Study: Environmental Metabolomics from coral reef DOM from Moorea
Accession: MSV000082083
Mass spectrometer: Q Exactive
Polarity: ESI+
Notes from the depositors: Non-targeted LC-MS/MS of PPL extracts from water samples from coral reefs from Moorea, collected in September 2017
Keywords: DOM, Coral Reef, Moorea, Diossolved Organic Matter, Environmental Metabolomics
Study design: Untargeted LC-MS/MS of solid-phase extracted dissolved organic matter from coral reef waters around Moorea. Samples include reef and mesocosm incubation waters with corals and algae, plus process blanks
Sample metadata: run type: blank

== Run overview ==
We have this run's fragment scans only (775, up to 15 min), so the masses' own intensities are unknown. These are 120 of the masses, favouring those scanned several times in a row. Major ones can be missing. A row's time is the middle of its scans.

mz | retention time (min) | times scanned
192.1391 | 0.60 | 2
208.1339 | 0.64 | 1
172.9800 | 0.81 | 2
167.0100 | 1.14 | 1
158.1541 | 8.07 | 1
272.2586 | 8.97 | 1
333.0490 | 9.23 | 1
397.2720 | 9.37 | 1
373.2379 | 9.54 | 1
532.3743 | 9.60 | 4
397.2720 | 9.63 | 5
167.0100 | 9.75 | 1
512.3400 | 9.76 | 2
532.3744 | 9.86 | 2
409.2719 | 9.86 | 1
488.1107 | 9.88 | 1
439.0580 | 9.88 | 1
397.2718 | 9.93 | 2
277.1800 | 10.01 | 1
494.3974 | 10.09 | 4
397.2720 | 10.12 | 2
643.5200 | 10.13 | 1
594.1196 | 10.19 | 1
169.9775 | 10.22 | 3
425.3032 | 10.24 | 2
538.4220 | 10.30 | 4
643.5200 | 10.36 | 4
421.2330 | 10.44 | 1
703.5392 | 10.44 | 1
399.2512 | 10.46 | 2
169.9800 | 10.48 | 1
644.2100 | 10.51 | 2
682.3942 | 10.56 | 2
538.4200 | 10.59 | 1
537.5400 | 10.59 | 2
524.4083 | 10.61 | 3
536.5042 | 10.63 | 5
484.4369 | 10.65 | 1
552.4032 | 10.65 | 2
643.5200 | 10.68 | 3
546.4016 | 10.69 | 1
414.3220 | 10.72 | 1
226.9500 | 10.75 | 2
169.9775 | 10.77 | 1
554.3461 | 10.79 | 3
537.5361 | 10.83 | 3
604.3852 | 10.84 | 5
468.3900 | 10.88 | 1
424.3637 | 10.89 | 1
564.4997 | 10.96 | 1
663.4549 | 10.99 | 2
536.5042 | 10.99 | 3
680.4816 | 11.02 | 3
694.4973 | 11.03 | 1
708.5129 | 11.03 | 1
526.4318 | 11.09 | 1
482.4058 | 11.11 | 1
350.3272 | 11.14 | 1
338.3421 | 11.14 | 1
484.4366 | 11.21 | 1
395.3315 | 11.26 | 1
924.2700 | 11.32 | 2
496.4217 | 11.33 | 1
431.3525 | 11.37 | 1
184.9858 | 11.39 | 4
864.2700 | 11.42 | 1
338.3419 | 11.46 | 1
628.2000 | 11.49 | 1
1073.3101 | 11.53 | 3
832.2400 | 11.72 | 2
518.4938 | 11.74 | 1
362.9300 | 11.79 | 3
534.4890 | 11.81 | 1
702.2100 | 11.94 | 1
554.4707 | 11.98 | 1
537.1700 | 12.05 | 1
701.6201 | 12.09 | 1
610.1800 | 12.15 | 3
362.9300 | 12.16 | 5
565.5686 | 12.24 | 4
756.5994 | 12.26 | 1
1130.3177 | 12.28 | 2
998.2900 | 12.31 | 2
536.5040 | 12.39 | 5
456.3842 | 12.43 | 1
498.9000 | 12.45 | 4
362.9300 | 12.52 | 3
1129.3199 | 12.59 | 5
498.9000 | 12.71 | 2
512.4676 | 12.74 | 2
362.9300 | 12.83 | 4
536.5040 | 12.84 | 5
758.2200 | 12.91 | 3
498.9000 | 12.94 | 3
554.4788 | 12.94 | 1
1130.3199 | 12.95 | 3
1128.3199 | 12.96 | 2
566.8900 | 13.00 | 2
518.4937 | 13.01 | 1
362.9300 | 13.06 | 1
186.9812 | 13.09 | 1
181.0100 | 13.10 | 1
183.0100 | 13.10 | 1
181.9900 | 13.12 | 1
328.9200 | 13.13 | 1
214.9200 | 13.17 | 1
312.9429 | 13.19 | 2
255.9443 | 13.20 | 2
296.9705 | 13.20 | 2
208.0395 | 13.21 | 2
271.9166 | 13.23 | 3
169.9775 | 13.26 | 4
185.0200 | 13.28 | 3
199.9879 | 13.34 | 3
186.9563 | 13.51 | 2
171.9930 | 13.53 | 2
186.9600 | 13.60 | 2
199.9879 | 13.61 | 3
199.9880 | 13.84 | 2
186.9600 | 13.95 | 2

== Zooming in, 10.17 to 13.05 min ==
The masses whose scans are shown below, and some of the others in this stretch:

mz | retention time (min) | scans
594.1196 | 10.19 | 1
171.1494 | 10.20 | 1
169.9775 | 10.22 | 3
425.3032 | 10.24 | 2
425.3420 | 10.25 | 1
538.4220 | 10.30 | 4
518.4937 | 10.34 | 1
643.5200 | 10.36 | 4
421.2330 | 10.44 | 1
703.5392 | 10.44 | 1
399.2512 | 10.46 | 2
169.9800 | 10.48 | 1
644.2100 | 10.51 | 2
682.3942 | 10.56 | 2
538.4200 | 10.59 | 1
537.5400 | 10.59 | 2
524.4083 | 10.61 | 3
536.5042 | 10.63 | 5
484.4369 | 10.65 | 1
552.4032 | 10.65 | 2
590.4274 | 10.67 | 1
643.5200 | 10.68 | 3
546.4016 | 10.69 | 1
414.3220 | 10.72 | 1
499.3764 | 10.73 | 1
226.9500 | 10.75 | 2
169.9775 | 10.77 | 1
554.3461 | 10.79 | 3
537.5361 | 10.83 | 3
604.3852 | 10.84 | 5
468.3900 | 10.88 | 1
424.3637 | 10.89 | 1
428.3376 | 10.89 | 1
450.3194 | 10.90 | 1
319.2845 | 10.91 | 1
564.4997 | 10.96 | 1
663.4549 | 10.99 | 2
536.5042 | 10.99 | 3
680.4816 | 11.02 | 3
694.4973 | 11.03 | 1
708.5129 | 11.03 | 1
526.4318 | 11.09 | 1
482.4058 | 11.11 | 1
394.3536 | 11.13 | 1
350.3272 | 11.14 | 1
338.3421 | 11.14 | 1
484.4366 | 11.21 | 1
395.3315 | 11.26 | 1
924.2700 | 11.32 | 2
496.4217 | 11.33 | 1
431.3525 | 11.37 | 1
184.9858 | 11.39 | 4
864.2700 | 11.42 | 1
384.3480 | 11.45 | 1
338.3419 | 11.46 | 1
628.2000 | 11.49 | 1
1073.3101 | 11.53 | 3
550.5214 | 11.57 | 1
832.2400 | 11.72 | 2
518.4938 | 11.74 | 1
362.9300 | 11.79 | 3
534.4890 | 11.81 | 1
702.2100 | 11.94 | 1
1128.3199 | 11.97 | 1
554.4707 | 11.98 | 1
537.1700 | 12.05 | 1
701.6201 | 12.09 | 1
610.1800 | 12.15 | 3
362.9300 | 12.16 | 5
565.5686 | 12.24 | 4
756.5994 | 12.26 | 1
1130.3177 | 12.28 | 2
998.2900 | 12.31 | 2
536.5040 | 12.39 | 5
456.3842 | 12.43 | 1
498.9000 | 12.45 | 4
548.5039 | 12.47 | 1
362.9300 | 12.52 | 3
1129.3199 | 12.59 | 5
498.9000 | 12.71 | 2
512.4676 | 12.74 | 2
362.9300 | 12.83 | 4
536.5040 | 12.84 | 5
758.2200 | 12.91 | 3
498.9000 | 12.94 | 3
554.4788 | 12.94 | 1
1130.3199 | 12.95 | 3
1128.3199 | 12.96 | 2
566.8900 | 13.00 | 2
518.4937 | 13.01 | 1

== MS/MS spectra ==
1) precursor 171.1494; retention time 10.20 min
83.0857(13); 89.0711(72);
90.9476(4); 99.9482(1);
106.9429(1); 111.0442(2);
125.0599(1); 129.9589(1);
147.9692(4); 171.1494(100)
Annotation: Ion C9H19N2O+, likely [M+H]+ of C9H18N2O; structure open.
Peak formulas, by exact mass:
- 171.1494: C9H19N2O+ (precursor)
- 89.0711: C3H9N2O+ (loss of C6H10)
- 83.0857: C6H11+ (loss of C3H8N2O)
Ranked candidates for C9H18N2O [M+H]+:
- 8% 2-amino-N-cyclohexylpropanamide, CC(N)C(=O)NC1CCCCC1
- 4% 2-(methylamino)-N-(1-methylcyclopentyl)acetamide, CNCC(=O)NC1(C)CCCC1
- 4% 1-Cyclohexyl-3-ethylurea, CCNC(=O)NC1CCCCC1
- 84% something else

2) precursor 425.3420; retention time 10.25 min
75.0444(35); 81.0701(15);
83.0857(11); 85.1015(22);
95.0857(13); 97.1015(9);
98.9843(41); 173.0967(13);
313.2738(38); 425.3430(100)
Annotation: No confident match or formula.

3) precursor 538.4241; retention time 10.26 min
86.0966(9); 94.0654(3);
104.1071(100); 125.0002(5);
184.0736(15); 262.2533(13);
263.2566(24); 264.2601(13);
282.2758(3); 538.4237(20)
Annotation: Ion C28H61NO6P+, likely [M+H]+ of C28H60NO6P; structure open.
Peak formulas, by exact mass:
- 538.4237: C28H61NO6P+ (precursor)
- 262.2533: C18H32N+
- 184.0736: C5H15NO4P+
- 125.0002: C2H6O4P+
- 104.1071: C5H14NO+
- 86.0966: C5H12N+

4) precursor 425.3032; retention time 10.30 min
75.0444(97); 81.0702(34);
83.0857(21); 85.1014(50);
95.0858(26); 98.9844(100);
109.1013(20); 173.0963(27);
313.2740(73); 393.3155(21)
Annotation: Likely the lipid LPA O-18:0 (C21H45O6P, [M+H]+).
Peak formulas, by exact mass:
- 313.2740: C19H37O3+
- 173.0963: C12H13O+
- 109.1013: C8H13+
- 98.9844: H4O4P+
- 95.0858: C7H11+
- 85.1014: C6H13+
- 83.0857: C6H11+
- 81.0702: C6H9+
- 75.0444: C3H7O2+

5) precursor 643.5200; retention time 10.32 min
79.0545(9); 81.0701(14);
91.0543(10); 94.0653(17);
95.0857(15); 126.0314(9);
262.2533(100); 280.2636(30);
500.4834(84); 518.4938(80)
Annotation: Ion C36H72N2O5P+, likely [M+H]+ of C36H71N2O5P; structure open.
Peak formulas, by exact mass:
- 518.4938: C34H64NO2+ (loss of C2H8NO3P)
- 500.4834: C34H62NO+
- 280.2636: C18H34NO+
- 262.2533: C18H32N+
- 126.0314: C2H9NO3P+
- 95.0857: C7H11+
- 94.0653: C6H8N+
- 91.0543: C7H7+
- 81.0701: C6H9+
- 79.0545: C6H7+
Ranked candidates for C36H71N2O5P [M+H]+:
- 46% CCCCCCCCCC=CCCC=CC(O)C(COP(=O)(O)CCN)NC(=O)CCCCCCCCCCCCCCC
- 54% something else

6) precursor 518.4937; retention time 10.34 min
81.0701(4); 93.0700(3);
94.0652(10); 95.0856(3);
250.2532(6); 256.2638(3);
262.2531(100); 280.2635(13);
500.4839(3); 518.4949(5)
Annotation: The ion is C34H64NO2+.
Peak formulas, by exact mass:
- 518.4949: C34H64NO2+ (precursor)
- 280.2635: C18H34NO+
- 262.2531: C18H32N+
- 250.2532: C17H32N+
- 94.0652: C6H8N+

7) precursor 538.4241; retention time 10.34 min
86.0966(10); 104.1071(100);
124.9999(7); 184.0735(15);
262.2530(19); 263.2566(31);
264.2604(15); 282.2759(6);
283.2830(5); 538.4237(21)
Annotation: Ion C28H61NO6P+, likely [M+H]+ of C28H60NO6P; structure open. Likely class: Glycerophospholipids.
Peak formulas, by exact mass:
- 538.4237: C28H61NO6P+ (precursor)
- 262.2530: C18H32N+
- 184.0735: C5H15NO4P+
- 124.9999: C2H6O4P+
- 104.1071: C5H14NO+
- 86.0966: C5H12N+

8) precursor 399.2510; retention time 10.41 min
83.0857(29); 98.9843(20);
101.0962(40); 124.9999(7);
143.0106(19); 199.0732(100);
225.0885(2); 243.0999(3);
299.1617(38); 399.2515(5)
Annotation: Putatively Tri(butoxyethyl)phosphate (C18H39O7P, [M+H]+): C(COP(=O)(OCCOCCCC)OCCOCCCC)OCCCC. Belongs to Organic acids and derivatives > Organic phosphoric acids and derivatives.
Peak formulas, by exact mass:
- 399.2515: C18H40O7P+ (precursor)
- 299.1617: C12H28O6P+ (*OP(=O)(OCCOCCCC)OCCOCCCC)
- 243.0999: C8H20O6P+ (loss of C10H20O)
- 225.0885: C8H18O5P+ (loss of C10H22O2)
- 199.0732: C6H16O5P+
- 143.0106: C2H8O5P+
- 124.9999: C2H6O4P+
- 101.0962: C6H13O+ (*CCOCCCC)
- 98.9843: H4O4P+
- 83.0857: C6H11+

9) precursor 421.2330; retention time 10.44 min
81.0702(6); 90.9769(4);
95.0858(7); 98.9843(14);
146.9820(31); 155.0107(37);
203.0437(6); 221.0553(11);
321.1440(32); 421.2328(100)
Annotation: Elutes with scan 8, and the two masses fit one molecule, C18H39O7P, as [M+H]+ there and [M+Na]+ here. Likely Tri(butoxyethyl)phosphate, CCCCOCCOP(=O)(OCCOCCCC)OCCOCCCC (C18H39O7P, [M+Na]+). Likely class: Organic phosphoric acids and derivatives.
Peak formulas, by exact mass:
- 421.2328: C18H39NaO7P+ (precursor)
- 321.1440: C12H27NaO6P+ (loss of C6H12O)
- 221.0553: C6H15NaO5P+
- 203.0437: C6H13NaO4P+
- 146.9820: C2H5NaO4P+
- 95.0858: C7H11+
- 81.0702: C6H9+
Ranked candidates for C18H39O7P [M+Na]+:
- 82% Tri(butoxyethyl)phosphate, CCCCOCCOP(=O)(OCCOCCCC)OCCOCCCC
- 3% tris[2-(2-methylpropoxy)ethyl] phosphate, CC(C)COCCOP(=O)(OCCOCC(C)C)OCCOCC(C)C
- 15% something else

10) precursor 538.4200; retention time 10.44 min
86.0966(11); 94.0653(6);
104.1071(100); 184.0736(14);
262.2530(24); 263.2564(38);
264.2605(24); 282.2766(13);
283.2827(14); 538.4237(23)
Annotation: Unassigned.

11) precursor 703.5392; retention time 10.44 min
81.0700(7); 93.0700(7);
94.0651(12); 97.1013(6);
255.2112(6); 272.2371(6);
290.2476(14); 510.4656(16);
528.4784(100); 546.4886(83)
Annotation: Candidate ion formulas, none certain: C38H76N2O7P+, score 0.36.

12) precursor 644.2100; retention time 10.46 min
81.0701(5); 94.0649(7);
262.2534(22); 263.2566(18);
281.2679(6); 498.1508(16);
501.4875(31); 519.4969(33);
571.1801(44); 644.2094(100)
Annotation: Precursor loses C6H10O4 to 498.1508.

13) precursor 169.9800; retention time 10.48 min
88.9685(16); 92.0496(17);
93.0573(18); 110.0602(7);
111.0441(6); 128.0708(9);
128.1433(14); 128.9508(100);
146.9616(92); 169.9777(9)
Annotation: Reads as inorganic or metal-containing ion.

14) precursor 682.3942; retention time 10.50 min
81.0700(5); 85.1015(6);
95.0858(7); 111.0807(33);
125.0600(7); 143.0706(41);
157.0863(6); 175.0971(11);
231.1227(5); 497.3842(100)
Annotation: Candidate ion formulas, none certain: C32H61NO12P+, score 0.30; C39H56NO9+, score 0.13.

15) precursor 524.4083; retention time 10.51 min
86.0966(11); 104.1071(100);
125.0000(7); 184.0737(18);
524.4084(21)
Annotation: The ion is C27H59NO6P+. Likely class: Glycerophospholipids.
Peak formulas, by exact mass:
- 524.4084: C27H59NO6P+ (precursor)
- 184.0737: C5H15NO4P+
- 125.0000: C2H6O4P+
- 104.1071: C5H14NO+
- 86.0966: C5H12N+

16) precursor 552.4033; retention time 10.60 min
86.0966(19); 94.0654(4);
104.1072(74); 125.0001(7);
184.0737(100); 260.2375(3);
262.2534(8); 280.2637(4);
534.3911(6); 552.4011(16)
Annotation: Lipid: LPC 20:0 (C28H58NO7P, [M+H]+).
Peak formulas, by exact mass:
- 552.4011: C28H59NO7P+ (precursor)
- 534.3911: C28H57NO6P+ (loss of H2O)
- 262.2534: C18H32N+
- 184.0737: C5H15NO4P+
- 125.0001: C2H6O4P+
- 104.1072: C5H14NO+
- 94.0654: C6H8N+
- 86.0966: C5H12N+

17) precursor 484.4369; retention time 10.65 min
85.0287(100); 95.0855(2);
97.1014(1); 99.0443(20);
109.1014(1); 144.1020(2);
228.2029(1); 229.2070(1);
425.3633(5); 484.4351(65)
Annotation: Fragments are those of a acylcarnitine. Mass fits CAR 22:0, C29H57NO4, as [M+H]+.
Peak formulas, by exact mass:
- 484.4351: C29H58NO4+ (precursor)
- 425.3633: C26H49O4+ (loss of C3H9N)
- 99.0443: C5H7O2+
- 85.0287: C4H5O2+

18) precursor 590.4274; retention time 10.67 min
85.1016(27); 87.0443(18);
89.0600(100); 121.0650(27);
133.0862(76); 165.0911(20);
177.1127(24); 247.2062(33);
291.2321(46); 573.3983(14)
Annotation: The ion is C31H60NO9+. Likely class: Phenol ethers.
Peak formulas, by exact mass:
- 573.3983: C31H57O9+ (loss of NH3)
- 291.2321: C19H31O2+
- 247.2062: C17H27O+
- 165.0911: C10H13O2+
- 121.0650: C8H9O+
- 87.0443: C4H7O2+
- 85.1016: C6H13+

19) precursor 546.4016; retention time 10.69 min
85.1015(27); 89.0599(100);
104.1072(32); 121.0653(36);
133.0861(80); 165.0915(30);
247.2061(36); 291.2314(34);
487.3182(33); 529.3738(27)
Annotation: The ion is C29H56NO8+. Likely class: Benzene and substituted derivatives.
Peak formulas, by exact mass:
- 529.3738: C29H53O8+ (loss of NH3)
- 291.2314: C19H31O2+
- 247.2061: C17H27O+
- 165.0915: C10H13O2+
- 121.0653: C8H9O+
- 85.1015: C6H13+

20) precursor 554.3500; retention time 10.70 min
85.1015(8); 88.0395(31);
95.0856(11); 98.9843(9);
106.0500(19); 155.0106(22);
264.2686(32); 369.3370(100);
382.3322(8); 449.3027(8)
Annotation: Unassigned.

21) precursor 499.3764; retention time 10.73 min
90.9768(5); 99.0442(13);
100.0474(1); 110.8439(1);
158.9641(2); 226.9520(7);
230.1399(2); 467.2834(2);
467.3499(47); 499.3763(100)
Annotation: Ion formula probably C27H51N2O6+. This ion alone may not settle the call.
Peak formulas, by exact mass:
- 499.3763: C27H51N2O6+ (precursor)
- 467.3499: C26H47N2O5+ (loss of CH4O)
- 230.1399: C11H20NO4+
- 99.0442: C5H7O2+

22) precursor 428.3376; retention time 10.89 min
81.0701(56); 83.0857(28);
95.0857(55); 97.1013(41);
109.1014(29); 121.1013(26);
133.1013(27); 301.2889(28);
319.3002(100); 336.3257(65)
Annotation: The ion is C24H46NO5+.
Peak formulas, by exact mass:
- 336.3257: C22H42NO+ (loss of C2H4O4)
- 319.3002: C22H39O+ (loss of C2H7NO4)
- 301.2889: C22H37+
- 133.1013: C10H13+
- 121.1013: C9H13+
- 109.1014: C8H13+
- 97.1013: C7H13+
- 95.0857: C7H11+
- 83.0857: C6H11+
- 81.0701: C6H9+

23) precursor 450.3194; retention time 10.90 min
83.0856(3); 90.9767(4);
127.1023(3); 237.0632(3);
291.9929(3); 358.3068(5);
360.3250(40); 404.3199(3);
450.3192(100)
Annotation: The ion is C24H45NNaO5+. This ion alone may not settle the call.
Peak formulas, by exact mass:
- 450.3192: C24H45NNaO5+ (precursor)
- 83.0856: C6H11+

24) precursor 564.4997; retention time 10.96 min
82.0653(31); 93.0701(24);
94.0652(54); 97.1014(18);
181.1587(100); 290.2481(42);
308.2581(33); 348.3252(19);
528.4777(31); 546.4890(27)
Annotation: The ion is C35H66NO4+.
Peak formulas, by exact mass:
- 546.4890: C35H64NO3+ (loss of H2O)
- 528.4777: C35H62NO2+ (loss of 2 H2O)
- 348.3252: C23H42NO+
- 308.2581: C19H34NO2+
- 290.2481: C19H32NO+
- 181.1587: C12H21O+
- 97.1014: C7H13+
- 94.0652: C6H8N+
- 93.0701: C7H9+
- 82.0653: C5H8N+

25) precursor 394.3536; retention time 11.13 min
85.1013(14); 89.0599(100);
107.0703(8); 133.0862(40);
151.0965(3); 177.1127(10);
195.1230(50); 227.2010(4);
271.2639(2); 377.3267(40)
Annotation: Ion C21H48NO5+, likely [M+NH4]+ of C21H44O5; structure open. Likely class: Organooxygen compounds.
Peak formulas, by exact mass:
- 377.3267: C21H45O5+ (loss of NH3)
- 195.1230: C8H19O5+ (loss of C13H29N)
- 107.0703: C4H11O3+
- 85.1013: C6H13+
Ranked candidates for C21H44O5 [M+NH4]+:
- 39% 2-[2-[2-(2-tridecoxyethoxy)ethoxy]ethoxy]ethanol, CCCCCCCCCCCCCOCCOCCOCCOCCO
- 11% 2-[2-[2-[2-(11-methyldodecoxy)ethoxy]ethoxy]ethoxy]ethanol, CC(C)CCCCCCCCCCOCCOCCOCCOCCO
- 3% CCCCCCCCCC(C)CCOCCOCCOCCOCCO (in silico)
- 47% something else

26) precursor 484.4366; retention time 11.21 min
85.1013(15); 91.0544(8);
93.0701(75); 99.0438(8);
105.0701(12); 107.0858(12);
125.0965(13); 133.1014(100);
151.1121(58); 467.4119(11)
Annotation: Ion formula probably C29H58NO4+.
Peak formulas, by exact mass:
- 467.4119: C29H55O4+ (loss of NH3)
- 151.1121: C10H15O+
- 133.1014: C10H13+
- 125.0965: C8H13O+
- 107.0858: C8H11+
- 105.0701: C8H9+
- 99.0438: C5H7O2+
- 93.0701: C7H9+
- 91.0544: C7H7+
- 85.1013: C6H13+

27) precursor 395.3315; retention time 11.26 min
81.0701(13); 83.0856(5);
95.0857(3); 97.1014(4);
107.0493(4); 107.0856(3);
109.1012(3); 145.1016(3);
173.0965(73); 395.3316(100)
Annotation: The ion is C28H43O+. Likely class: Steroids and steroid derivatives.
Peak formulas, by exact mass:
- 395.3316: C28H43O+ (precursor)
- 173.0965: C12H13O+
- 145.1016: C11H13+
- 109.1012: C8H13+
- 107.0493: C7H7O+
- 97.1014: C7H13+
- 83.0856: C6H11+
- 81.0701: C6H9+

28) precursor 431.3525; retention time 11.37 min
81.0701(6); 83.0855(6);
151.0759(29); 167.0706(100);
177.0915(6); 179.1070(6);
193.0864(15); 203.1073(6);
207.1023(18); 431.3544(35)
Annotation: Ion C28H47O3+, likely [M+H]+ of C28H46O3; structure open.
Peak formulas, by exact mass:
- 431.3544: C28H47O3+ (precursor)
- 207.1023: C12H15O3+
- 203.1073: C13H15O2+
- 193.0864: C11H13O3+
- 179.1070: C11H15O2+
- 177.0915: C11H13O2+
- 167.0706: C9H11O3+
- 151.0759: C9H11O2+
- 83.0855: C6H11+
- 81.0701: C6H9+
Ranked candidates for C28H46O3 [M+H]+:
- 25% CC(=CCC1=C(O)C(C)=C(C)C(=O)C1=O)CCCC(C)CCCC(C)CCCC(C)C
- 19% CC1=C(C)C2=C(CCC(C)(CCCC(C)CCCC(C)CCCC(C)C)O2)C(=O)C1=O
- 3% 2-hexadecyl-2,7,8-trimethyl-3,4-dihydrochromene-5,6-dione, CCCCCCCCCCCCCCCCC1(C)CCC2=C(O1)C(C)=C(C)C(=O)C2=O
- 53% something else

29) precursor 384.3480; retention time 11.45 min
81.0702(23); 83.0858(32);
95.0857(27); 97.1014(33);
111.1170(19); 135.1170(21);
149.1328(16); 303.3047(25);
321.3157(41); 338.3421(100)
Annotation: Ion C23H46NO3+, likely [M+H]+ of C23H45NO3; structure open.
Peak formulas, by exact mass:
- 338.3421: C22H44NO+ (loss of CH2O2)
- 321.3157: C22H41O+ (loss of CH5NO2)
- 303.3047: C22H39+
- 149.1328: C11H17+
- 135.1170: C10H15+
- 111.1170: C8H15+
- 97.1014: C7H13+
- 95.0857: C7H11+
- 83.0858: C6H11+
- 81.0702: C6H9+
Ranked candidates for C23H45NO3 [M+H]+:
- 14% 23-amino-23-oxotricosanoic acid, NC(=O)CCCCCCCCCCCCCCCCCCCCCC(=O)O
- 86% something else

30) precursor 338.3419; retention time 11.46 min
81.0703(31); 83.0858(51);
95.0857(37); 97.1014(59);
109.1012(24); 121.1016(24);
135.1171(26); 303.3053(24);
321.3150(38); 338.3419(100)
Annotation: The ion is C22H44NO+. Likely class: Fatty Acyls.
Peak formulas, by exact mass:
- 338.3419: C22H44NO+ (precursor)
- 321.3150: C22H41O+ (loss of NH3)
- 303.3053: C22H39+ (loss of H2O + NH3)
- 135.1171: C10H15+
- 121.1016: C9H13+
- 109.1012: C8H13+
- 97.1014: C7H13+
- 95.0857: C7H11+
- 83.0858: C6H11+
- 81.0703: C6H9+

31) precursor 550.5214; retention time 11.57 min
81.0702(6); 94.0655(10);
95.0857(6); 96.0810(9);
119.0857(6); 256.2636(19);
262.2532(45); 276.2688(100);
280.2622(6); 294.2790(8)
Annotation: Ion C35H68NO3+, likely [M+H]+ of C35H67NO3; structure open.
Peak formulas, by exact mass:
- 294.2790: C19H36NO+
- 276.2688: C19H34N+
- 262.2532: C18H32N+
- 256.2636: C16H34NO+
- 119.0857: C9H11+
- 96.0810: C6H10N+
- 95.0857: C7H11+
- 94.0655: C6H8N+
- 81.0702: C6H9+

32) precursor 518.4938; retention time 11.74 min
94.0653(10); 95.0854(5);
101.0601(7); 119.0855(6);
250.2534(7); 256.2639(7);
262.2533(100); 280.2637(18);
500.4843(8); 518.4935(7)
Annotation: Ion C34H64NO2+, likely [M+H-H2O]+ of C34H65NO3; structure open. Likely class: Fatty Acyls.
Peak formulas, by exact mass:
- 518.4935: C34H64NO2+ (precursor)
- 500.4843: C34H62NO+ (loss of H2O)
- 280.2637: C18H34NO+
- 262.2533: C18H32N+
- 256.2639: C16H34NO+
- 250.2534: C17H32N+
- 119.0855: C9H11+
- 101.0601: C5H9O2+
- 95.0854: C7H11+
- 94.0653: C6H8N+

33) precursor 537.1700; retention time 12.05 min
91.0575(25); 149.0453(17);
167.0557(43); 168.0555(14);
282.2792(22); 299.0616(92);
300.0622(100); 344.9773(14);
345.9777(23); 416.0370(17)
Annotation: Reads as siloxane background ion.

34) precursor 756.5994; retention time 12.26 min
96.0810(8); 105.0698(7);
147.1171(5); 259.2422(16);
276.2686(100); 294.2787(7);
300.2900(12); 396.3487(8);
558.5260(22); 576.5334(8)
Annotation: Ion C43H82NO9+, likely [M+H]+ of C43H81NO9; structure open. Likely class: Sphingolipids.
Peak formulas, by exact mass:
- 576.5334: C37H70NO3+ (loss of C6H12O6)
- 558.5260: C37H68NO2+ (loss of C6H14O7)
- 396.3487: C24H46NO3+
- 300.2900: C18H38NO2+
- 294.2787: C19H36NO+
- 276.2686: C19H34N+
- 259.2422: C19H31+
- 147.1171: C11H15+
- 105.0698: C8H9+
- 96.0810: C6H10N+

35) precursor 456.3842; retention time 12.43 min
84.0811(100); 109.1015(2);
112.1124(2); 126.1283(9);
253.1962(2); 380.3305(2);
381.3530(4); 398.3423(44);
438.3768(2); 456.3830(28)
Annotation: The ion is C30H50NO2+. Likely class: Steroids and steroid derivatives.
Peak formulas, by exact mass:
- 456.3830: C30H50NO2+ (precursor)
- 398.3423: C27H44NO+ (loss of C3H6O)
- 381.3530: C28H45+ (loss of C2H5NO2)
- 126.1283: C8H16N+
- 84.0811: C5H10N+

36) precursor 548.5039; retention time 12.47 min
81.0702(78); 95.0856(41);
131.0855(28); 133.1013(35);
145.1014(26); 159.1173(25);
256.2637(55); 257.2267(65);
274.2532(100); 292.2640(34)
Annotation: A weak lead: Cer 35:3;O2, C35H65NO3, [M+H]+.
Peak formulas, by exact mass:
- 292.2640: C19H34NO+
- 274.2532: C19H32N+
- 257.2267: C19H29+
- 256.2637: C16H34NO+
- 159.1173: C12H15+
- 145.1014: C11H13+
- 133.1013: C10H13+
- 131.0855: C10H11+
- 95.0856: C7H11+
- 81.0702: C6H9+

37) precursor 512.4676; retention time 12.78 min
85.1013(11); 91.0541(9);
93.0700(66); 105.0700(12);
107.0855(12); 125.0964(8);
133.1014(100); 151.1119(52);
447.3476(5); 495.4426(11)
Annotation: The ion is C31H62NO4+.
Peak formulas, by exact mass:
- 495.4426: C31H59O4+ (loss of NH3)
- 151.1119: C10H15O+
- 133.1014: C10H13+
- 125.0964: C8H13O+
- 107.0855: C8H11+
- 105.0700: C8H9+
- 93.0700: C7H9+
- 91.0541: C7H7+
- 85.1013: C6H13+

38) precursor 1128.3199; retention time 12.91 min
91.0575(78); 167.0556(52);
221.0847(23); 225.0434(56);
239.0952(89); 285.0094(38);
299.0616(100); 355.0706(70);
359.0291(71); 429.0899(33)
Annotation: Reads as siloxane background ion.

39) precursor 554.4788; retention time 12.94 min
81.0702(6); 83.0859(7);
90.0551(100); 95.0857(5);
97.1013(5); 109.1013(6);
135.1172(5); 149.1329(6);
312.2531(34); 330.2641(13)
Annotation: The ion is C33H64NO5+. Likely class: Carboxylic acids and derivatives.
Peak formulas, by exact mass:
- 330.2641: C18H36NO4+
- 312.2531: C18H34NO3+
- 149.1329: C11H17+
- 135.1172: C10H15+
- 109.1013: C8H13+
- 97.1013: C7H13+
- 95.0857: C7H11+
- 90.0551: C3H8NO2+
- 83.0859: C6H11+
- 81.0702: C6H9+

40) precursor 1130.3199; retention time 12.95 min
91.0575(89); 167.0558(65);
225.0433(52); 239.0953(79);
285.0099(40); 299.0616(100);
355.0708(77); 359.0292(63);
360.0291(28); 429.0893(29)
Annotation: Reads as siloxane background ion.

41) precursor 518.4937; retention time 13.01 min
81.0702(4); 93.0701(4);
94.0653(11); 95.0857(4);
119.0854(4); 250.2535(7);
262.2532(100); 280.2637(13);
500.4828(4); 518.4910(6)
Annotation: Ion C34H64NO2+, likely [M+H-H2O]+ of C34H65NO3; structure open. Likely class: Fatty Acyls.
Peak formulas, by exact mass:
- 518.4910: C34H64NO2+ (precursor)
- 500.4828: C34H62NO+ (loss of H2O)
- 280.2637: C18H34NO+
- 262.2532: C18H32N+
- 250.2535: C17H32N+
- 94.0653: C6H8N+
- 93.0701: C7H9+
- 81.0702: C6H9+

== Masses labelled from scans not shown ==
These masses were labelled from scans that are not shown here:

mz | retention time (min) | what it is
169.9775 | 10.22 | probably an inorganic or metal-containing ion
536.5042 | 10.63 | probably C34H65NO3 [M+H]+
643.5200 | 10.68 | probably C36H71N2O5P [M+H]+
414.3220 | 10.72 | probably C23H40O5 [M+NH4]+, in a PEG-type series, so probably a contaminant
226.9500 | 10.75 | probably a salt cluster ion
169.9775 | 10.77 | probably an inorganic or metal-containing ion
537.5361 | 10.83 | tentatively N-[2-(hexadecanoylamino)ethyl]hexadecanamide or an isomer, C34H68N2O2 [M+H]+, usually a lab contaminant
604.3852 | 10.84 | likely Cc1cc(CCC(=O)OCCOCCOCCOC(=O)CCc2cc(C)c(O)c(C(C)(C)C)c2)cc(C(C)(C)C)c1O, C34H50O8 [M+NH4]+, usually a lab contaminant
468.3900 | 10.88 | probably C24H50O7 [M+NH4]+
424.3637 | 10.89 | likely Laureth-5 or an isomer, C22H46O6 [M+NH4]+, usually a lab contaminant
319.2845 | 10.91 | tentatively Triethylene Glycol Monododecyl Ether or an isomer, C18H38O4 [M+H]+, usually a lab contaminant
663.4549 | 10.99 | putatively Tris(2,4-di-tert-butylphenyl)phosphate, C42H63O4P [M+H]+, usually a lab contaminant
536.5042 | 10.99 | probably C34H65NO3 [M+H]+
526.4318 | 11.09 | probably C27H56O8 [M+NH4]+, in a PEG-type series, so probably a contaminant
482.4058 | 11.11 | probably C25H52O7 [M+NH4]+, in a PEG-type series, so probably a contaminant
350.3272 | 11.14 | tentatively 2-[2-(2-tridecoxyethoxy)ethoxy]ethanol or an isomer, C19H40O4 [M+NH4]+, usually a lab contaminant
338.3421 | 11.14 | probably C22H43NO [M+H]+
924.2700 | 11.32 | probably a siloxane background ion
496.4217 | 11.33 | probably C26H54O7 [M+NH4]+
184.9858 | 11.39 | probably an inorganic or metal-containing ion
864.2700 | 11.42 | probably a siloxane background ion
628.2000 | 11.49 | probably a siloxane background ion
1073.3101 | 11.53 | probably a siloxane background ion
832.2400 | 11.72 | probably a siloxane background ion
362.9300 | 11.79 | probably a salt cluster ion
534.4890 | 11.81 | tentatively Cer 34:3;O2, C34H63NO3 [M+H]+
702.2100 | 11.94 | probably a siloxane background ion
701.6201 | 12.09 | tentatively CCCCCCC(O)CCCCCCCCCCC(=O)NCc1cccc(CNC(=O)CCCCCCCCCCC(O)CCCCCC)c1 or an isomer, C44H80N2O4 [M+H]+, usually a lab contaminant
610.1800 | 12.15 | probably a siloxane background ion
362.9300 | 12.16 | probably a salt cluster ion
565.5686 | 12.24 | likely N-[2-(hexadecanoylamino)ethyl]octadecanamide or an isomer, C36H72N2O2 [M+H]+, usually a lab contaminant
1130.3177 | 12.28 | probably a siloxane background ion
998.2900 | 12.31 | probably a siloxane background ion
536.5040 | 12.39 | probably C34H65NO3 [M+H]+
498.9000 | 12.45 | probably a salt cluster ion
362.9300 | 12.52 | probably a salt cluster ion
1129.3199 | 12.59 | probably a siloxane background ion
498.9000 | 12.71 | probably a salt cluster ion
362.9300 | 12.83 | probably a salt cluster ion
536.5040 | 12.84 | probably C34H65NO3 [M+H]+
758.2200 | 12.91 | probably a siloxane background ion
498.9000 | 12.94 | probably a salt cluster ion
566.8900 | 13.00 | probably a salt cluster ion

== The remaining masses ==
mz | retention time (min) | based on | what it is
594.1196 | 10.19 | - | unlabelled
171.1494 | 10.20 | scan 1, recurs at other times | probably C9H18N2O [M+H]+ (perhaps background, or a peak's tail)
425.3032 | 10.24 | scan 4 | likely LPA O-18:0, C21H45O6P [M+H]+
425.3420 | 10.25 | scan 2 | unlabelled
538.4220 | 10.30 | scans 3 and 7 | probably C28H60NO6P [M+H]+
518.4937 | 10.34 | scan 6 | C34H64NO2+
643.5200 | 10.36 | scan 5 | probably C36H71N2O5P [M+H]+
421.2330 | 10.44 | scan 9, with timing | probably [M+Na]+ of the molecule that gives 399.2512 (putatively Tri(butoxyethyl)phosphate), usually a lab contaminant
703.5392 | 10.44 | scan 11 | unlabelled
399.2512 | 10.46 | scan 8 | putatively Tri(butoxyethyl)phosphate, C18H39O7P [M+H]+, usually a lab contaminant
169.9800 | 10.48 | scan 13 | probably an inorganic or metal-containing ion
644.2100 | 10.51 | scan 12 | unlabelled
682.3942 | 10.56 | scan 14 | unlabelled
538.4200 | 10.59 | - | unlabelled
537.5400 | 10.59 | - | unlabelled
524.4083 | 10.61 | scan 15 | C27H59NO6P+
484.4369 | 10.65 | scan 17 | CAR 22:0, C29H57NO4 [M+H]+
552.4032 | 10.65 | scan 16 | LPC 20:0, C28H58NO7P [M+H]+
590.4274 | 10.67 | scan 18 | C31H60NO9+, in a PEG-type series, so probably a contaminant
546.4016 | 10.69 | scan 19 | C29H56NO8+, in a PEG-type series, so probably a contaminant
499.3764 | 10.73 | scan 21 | tentatively C27H51N2O6+
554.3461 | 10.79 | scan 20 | unlabelled
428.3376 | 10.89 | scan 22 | C24H46NO5+
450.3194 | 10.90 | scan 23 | probably C24H45NNaO5+
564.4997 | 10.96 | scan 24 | C35H66NO4+
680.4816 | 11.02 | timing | probably [M+NH4]+ of the molecule that gives 663.4549 (putatively Tris(2,4-di-tert-butylphenyl)phosphate), usually a lab contaminant
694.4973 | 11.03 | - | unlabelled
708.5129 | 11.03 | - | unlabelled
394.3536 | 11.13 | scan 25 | probably C21H44O5 [M+NH4]+, in a PEG-type series, so probably a contaminant
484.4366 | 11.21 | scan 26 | tentatively C29H58NO4+
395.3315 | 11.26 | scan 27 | C28H43O+
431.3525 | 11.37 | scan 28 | probably C28H46O3 [M+H]+
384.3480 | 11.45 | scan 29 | probably C23H45NO3 [M+H]+
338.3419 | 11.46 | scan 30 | C22H44NO+
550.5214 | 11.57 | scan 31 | probably C35H67NO3 [M+H]+
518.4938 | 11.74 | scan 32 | probably C34H65NO3 [M+H-H2O]+
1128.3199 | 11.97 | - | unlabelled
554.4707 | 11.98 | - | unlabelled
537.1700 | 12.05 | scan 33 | probably a siloxane background ion
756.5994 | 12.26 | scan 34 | probably C43H81NO9 [M+H]+
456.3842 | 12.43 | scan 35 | C30H50NO2+
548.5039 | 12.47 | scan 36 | tentatively Cer 35:3;O2, C35H65NO3 [M+H]+
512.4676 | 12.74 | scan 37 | C31H62NO4+
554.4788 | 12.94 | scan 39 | C33H64NO5+
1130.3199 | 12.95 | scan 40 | probably a siloxane background ion
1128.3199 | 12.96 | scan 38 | probably a siloxane background ion
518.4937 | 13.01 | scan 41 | probably C34H65NO3 [M+H-H2O]+

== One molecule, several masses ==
- At 10.46 min, 2 masses probably come from one molecule, putatively Tri(butoxyethyl)phosphate (C18H39O7P), usually a lab contaminant: 399.2512 [M+H]+ and 421.2330 [M+Na]+.
- At 10.99 min, 2 masses probably come from one molecule, putatively Tris(2,4-di-tert-butylphenyl)phosphate (C42H63O4P), usually a lab contaminant: 663.4549 [M+H]+ and 680.4816 [M+NH4]+.